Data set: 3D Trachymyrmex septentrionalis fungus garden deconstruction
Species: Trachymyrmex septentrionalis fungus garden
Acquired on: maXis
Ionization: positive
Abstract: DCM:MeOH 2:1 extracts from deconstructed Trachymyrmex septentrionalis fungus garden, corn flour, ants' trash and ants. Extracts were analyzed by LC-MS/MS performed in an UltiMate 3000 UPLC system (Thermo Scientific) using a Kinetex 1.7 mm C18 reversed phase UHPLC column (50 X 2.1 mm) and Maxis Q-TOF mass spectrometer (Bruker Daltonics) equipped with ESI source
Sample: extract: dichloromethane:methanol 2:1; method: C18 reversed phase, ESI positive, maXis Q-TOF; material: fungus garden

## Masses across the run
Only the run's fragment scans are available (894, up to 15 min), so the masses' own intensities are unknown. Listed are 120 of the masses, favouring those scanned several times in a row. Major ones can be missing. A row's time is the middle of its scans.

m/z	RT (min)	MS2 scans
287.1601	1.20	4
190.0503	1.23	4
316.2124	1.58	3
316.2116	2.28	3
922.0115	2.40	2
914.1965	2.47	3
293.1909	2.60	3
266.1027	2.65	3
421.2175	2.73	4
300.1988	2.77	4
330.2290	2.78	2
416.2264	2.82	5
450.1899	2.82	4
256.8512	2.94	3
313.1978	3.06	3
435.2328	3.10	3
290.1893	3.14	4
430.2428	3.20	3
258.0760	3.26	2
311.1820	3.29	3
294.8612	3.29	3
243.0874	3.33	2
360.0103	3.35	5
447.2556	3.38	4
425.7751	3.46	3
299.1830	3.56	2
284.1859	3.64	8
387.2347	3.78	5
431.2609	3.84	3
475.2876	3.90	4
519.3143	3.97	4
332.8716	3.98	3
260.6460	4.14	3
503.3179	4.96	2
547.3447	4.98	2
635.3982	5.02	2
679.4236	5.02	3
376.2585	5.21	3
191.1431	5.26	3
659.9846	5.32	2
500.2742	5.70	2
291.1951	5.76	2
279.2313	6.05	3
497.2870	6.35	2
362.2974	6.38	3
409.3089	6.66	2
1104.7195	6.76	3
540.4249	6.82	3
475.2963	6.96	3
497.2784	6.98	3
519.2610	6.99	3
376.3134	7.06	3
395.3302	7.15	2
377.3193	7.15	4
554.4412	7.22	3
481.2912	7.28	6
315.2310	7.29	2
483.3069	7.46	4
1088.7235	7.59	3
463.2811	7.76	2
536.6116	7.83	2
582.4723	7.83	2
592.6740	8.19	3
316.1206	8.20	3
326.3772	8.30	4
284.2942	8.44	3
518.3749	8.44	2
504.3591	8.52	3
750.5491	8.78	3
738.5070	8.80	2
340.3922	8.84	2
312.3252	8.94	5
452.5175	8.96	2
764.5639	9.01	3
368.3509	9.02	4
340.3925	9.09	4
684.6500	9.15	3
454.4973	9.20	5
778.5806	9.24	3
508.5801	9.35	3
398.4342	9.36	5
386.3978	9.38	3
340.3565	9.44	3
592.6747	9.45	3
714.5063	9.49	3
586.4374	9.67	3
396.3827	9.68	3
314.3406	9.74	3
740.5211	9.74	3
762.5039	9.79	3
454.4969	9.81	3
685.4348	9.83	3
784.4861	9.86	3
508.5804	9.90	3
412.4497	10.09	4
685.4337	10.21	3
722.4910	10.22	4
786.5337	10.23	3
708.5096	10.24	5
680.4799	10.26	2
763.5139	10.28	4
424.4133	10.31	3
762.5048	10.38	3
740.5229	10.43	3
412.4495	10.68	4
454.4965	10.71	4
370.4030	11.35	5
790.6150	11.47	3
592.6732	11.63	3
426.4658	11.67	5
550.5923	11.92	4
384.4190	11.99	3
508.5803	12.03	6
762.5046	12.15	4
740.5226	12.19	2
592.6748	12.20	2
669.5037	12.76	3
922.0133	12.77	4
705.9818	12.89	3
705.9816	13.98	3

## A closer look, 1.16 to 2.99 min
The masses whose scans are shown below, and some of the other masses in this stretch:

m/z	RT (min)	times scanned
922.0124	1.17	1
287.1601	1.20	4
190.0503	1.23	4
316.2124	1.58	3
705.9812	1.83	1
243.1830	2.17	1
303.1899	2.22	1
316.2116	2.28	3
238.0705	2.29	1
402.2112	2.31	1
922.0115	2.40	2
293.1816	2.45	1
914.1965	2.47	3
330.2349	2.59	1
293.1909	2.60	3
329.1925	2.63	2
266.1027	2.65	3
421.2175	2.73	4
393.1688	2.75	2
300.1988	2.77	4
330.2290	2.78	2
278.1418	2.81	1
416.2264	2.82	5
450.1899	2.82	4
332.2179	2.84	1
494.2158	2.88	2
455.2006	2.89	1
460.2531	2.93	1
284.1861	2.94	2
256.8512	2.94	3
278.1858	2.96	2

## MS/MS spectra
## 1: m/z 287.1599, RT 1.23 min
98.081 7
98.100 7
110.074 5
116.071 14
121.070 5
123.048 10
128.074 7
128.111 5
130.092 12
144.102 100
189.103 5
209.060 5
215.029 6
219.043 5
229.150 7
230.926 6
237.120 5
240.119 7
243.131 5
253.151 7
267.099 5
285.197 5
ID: Likely formula C13H22N2O5 ([M+H]+, ion C13H23N2O5+). Estimated probability 0.93.
Fragment ions: 189.103 C11H13N2O+; 144.102 C7H14NO2+; 116.071 C5H10NO2+

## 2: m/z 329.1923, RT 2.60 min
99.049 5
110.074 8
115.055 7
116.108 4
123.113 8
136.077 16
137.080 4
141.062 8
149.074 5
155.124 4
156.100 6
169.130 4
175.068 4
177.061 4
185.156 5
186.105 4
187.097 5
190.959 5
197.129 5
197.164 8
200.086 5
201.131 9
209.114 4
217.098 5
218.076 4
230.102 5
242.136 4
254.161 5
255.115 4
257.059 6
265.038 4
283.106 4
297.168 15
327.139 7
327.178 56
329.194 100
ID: Losses from the precursor: CH4O to 297.168. Low-mass fragments fit 116.108 C6H14NO+, 115.055 C9H7+. No formula scored well. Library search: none.

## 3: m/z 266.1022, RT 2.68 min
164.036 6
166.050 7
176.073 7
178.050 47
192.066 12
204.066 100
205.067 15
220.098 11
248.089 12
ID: [M+H]+ of C13H15NO5; best candidate, uncertain: Meyeroguilline A, O=C(O)CCCCN1Cc2c(O)cc(O)cc2C1=O. Estimated probability 0.67.
Fragment ions: 220.098 C12H14NO3+ (loss of CH2O2); 204.066 C11H10NO3+ (loss of C2H6O2); 192.066 C10H10NO3+ (loss of C3H6O2); 178.050 C9H8NO3+ (loss of C4H8O2); 166.050 C8H8NO3+; 164.036 C8H6NO3+
Structure candidates for C13H15NO5 [M+H]+, most likely first: Meyeroguilline A, O=C(O)CCCCN1Cc2c(O)cc(O)cc2C1=O 0.67; other 0.33

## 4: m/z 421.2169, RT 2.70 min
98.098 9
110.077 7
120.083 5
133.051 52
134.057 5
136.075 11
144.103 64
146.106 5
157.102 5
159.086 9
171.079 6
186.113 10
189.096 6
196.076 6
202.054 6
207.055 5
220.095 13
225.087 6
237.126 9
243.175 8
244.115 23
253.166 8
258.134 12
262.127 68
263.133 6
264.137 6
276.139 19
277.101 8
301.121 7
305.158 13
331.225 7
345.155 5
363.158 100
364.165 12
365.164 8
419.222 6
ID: Low-mass fragments fit 157.102 C12H13+, 144.103 C7H14NO2+, 98.098 C6H12N+. No formula scored well. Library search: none.

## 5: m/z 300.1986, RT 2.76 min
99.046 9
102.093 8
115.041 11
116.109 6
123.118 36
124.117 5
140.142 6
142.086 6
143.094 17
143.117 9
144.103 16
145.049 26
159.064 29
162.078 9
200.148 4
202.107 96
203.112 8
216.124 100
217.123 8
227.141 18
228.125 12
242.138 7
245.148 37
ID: Low-mass fragments fit 123.118 C9H15+, 102.093 C5H12NO+. No formula scored well. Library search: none.

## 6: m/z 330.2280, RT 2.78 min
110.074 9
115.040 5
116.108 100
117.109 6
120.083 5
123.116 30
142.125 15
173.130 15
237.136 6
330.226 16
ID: Likely formula C17H31NO5 ([M+H]+, ion C17H32NO5+). This scan alone may not settle the call. Estimated probability 0.82.
Fragment ions: 330.226 C17H32NO5+ (precursor); 116.108 C6H14NO+; 115.040 C5H7O3+

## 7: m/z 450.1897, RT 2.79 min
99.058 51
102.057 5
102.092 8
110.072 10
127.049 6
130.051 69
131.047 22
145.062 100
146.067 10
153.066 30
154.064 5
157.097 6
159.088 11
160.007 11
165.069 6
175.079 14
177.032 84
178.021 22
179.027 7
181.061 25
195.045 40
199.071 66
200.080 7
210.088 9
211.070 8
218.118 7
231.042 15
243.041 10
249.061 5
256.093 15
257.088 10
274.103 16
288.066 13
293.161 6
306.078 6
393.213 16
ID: Likely formula C18H31N3O8S ([M+H]+, ion C18H32N3O8S+). Estimated probability 0.98. Class: Carboxylic acids and derivatives.
Fragment ions: 306.078 C10H16N3O6S+; 293.161 C13H25O7+; 288.066 C10H14N3O5S+; 274.103 C10H16N3O6+; 249.061 C9H13O8+; 243.041 C12H7N2O4+; 231.042 C11H7N2O4+; 218.118 C13H16NO2+; 210.088 C9H12N3O3+; 199.071 C8H11N2O4+; 181.061 C8H9N2O3+; 179.027 C8H7N2OS+; 178.021 C8H6N2OS+•; 175.079 C8H15O2S+; 165.069 C5H13N2O2S+; 160.007 C5H6NO3S+; 157.097 C7H13N2O2+; 153.066 C7H9N2O2+; 145.062 C5H9N2O3+; 130.051 C5H8NO3+; 110.072 C5H8N3+; 102.092 C5H12NO+

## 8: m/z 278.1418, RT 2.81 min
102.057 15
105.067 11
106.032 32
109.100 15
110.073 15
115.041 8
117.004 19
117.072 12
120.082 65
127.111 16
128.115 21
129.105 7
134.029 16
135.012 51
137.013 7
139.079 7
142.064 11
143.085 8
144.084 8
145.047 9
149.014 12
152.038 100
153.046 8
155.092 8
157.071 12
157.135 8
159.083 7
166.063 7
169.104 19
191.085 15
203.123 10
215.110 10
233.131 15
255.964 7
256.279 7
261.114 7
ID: Likely formula C12H23NO4S ([M+H]+, ion C12H24NO4S+). This scan alone may not settle the call. Estimated probability 0.90.
Fragment ions: 215.110 C11H19O2S+ (loss of CH5NO2); 152.038 C4H10NO3S+; 144.084 C7H14NS+; 143.085 C11H11+; 135.012 C4H7O3S+; 120.082 C8H10N+; 106.032 C3H8NOS+
Structure candidates for C12H23NO4S [M+H]+, most likely first: CCCCCCCC(=O)S(=O)CCC(N)C(=O)O (in silico) 0.14; other 0.86

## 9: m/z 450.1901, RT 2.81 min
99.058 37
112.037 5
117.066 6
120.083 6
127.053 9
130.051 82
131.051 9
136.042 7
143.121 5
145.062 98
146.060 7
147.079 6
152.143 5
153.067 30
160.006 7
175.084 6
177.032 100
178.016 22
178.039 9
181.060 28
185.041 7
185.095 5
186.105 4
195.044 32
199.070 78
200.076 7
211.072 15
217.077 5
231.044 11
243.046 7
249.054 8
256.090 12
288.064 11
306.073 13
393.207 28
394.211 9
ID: Likely formula C18H31N3O8S ([M+H]+, ion C18H32N3O8S+). Estimated probability 0.98.
Fragment ions: 288.064 C10H14N3O5S+; 249.054 C8H13N2O5S+; 217.077 C15H9N2+; 211.072 C9H11N2O4+; 185.041 C3H9N2O7+; 181.060 C8H9N2O3+; 160.006 C5H6NO3S+; 153.067 C7H9N2O2+; 152.143 C10H18N+; 146.060 C9H8NO+; 145.062 C5H9N2O3+; 130.051 C5H8NO3+; 120.083 C5H14NS+; 117.066 C4H9N2O2+

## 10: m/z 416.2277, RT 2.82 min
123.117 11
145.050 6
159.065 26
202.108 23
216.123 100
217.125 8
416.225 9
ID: Likely formula C20H33NO8 ([M+H]+, ion C20H34NO8+). Estimated probability 0.98.
Fragment ions: 416.225 C20H34NO8+ (precursor); 216.123 C10H18NO4+; 202.108 C9H16NO4+; 159.065 C7H11O4+; 145.050 C6H9O4+; 123.117 C9H15+
Structure candidates for C20H33NO8 [M+H]+, most likely first: COC(=O)CCC(=O)OCCN1C(C)(C)CC(OC(=O)CCC(=O)O)CC1(C)C (in silico) 0.17; other 0.83

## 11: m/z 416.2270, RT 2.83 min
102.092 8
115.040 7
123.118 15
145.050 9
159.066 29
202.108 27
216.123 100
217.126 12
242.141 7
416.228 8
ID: Likely formula C20H33NO8 ([M+H]+, ion C20H34NO8+). Estimated probability 0.98.
Fragment ions: 416.228 C20H34NO8+ (precursor); 242.141 C12H20NO4+; 216.123 C10H18NO4+; 202.108 C9H16NO4+; 159.066 C7H11O4+; 145.050 C6H9O4+; 123.118 C9H15+; 115.040 C5H7O3+; 102.092 C5H12NO+
Structure candidates for C20H33NO8 [M+H]+, most likely first: COC(=O)CCC(=O)OCCN1C(C)(C)CC(OC(=O)CCC(=O)O)CC1(C)C (in silico) 0.17; other 0.83

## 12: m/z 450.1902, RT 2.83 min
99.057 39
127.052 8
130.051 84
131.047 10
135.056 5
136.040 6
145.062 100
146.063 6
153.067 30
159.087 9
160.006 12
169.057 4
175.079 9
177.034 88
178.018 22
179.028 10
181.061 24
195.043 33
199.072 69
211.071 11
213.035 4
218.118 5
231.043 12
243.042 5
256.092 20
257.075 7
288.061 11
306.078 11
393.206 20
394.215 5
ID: Likely formula C18H31N3O8S ([M+H]+, ion C18H32N3O8S+). Estimated probability 0.98.
Fragment ions: 243.042 C12H7N2O4+; 218.118 C13H16NO2+; 211.071 C9H11N2O4+; 199.072 C8H11N2O4+; 181.061 C8H9N2O3+; 179.028 C8H7N2OS+; 178.018 C5H8NO4S+; 175.079 C8H15O2S+; 153.067 C7H9N2O2+; 145.062 C5H9N2O3+; 136.040 C7H6NO2+; 135.056 C7H7N2O+; 131.047 C7H5N3+•; 130.051 C5H8NO3+

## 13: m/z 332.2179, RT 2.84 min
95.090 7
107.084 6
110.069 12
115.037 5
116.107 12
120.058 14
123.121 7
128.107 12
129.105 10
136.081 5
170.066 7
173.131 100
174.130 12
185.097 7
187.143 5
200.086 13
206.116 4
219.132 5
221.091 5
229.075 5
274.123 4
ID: Ion formula probably C15H30N3O5+. Much of the strong signal is not assigned to this ion.

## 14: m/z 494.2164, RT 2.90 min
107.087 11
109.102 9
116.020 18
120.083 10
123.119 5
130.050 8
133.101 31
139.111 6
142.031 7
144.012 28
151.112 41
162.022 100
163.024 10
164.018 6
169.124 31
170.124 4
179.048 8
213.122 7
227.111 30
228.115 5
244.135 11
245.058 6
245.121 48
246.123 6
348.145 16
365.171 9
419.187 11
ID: Likely formula C20H35N3O9S ([M+H]+, ion C20H36N3O9S+). Estimated probability 0.92.
Fragment ions: 419.187 C18H31N2O7S+ (loss of C2H5NO2); 365.171 C18H25N2O6+; 245.121 C12H21O3S+; 245.058 C12H9N2O4+; 244.135 C15H18NO2+; 227.111 C12H19O2S+; 169.124 C10H17O2+; 164.018 C8H6NOS+; 162.022 C5H8NO3S+; 151.112 C10H15O+; 144.012 C5H6NO2S+; 133.101 C10H13+; 130.050 C5H8NO3+; 109.102 C8H13+; 107.087 C8H11+
Structure candidates for C20H35N3O9S [M+H]+, most likely first: NC(CCC(=O)NC(CSC(CCCCCCCO)CC(=O)O)C(=O)NCC(=O)O)C(=O)O (in silico) 0.18; other 0.82

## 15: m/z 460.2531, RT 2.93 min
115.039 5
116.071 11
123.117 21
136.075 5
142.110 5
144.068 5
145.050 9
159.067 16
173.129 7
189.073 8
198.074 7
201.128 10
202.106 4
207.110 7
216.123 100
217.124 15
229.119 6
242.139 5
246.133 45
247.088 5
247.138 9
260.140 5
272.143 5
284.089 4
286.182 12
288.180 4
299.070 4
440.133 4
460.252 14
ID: Likely formula C22H37NO9 ([M+H]+, ion C22H38NO9+). This scan alone may not settle the call. Estimated probability 0.79.
Fragment ions: 460.252 C22H38NO9+ (precursor); 288.180 C14H26NO5+; 246.133 C11H20NO5+; 242.139 C12H20NO4+; 216.123 C10H18NO4+; 201.128 C14H17O+; 145.050 C6H9O4+; 136.075 C8H10NO+; 123.117 C9H15+; 116.071 C5H10NO2+; 115.039 C5H7O3+
Structure candidates for C22H37NO9 [M+H]+, most likely first: COC(=O)CCC(=O)OC1CC(C)(C)N(CCOC(=O)CCC(=O)OCCO)C(C)(C)C1 (in silico) 0.15; other 0.85

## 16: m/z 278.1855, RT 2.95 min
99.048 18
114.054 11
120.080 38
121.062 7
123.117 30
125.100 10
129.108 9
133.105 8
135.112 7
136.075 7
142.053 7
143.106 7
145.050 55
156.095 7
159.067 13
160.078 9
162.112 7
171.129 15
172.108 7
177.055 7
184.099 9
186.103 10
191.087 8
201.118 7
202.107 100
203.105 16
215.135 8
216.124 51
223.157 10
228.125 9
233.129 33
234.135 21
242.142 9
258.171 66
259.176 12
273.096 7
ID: Losses from the precursor: C2H7N to 233.129. Low-mass fragments fit 135.112 C5H15N2O2+, 123.117 C9H15+. No formula scored well. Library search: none.

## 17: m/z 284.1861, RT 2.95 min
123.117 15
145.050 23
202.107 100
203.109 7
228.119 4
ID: Ion formula probably C15H26NO4+. This scan alone may not settle the call. Estimated probability 0.85.
Fragment ions: 202.107 C9H16NO4+ (loss of C6H10); 145.050 C6H9O4+; 123.117 C9H15+

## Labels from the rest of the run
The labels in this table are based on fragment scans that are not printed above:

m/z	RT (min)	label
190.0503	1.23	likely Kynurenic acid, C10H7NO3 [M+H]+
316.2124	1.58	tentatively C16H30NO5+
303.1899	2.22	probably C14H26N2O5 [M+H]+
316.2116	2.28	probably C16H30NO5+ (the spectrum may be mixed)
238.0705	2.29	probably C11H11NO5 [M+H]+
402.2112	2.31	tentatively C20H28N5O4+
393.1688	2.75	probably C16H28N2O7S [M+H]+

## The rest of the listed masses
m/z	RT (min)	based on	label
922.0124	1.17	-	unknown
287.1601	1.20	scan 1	probably C13H22N2O5 [M+H]+
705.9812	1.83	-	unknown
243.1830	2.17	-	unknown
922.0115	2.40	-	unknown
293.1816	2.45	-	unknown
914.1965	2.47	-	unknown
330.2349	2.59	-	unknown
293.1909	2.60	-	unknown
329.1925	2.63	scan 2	unknown
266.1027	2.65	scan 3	tentatively Meyeroguilline A, C13H15NO5 [M+H]+
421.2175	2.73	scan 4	unknown
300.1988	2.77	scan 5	unknown
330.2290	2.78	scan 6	probably C17H31NO5 [M+H]+
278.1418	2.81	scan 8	probably C12H23NO4S [M+H]+
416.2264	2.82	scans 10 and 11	probably C20H33NO8 [M+H]+
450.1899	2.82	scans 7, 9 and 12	probably C18H31N3O8S [M+H]+
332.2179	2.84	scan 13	tentatively C15H30N3O5+ (the spectrum may be mixed)
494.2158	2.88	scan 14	probably C20H35N3O9S [M+H]+
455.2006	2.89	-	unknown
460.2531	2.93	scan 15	probably C22H37NO9 [M+H]+
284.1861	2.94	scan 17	tentatively C15H26NO4+
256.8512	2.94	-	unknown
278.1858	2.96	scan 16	unknown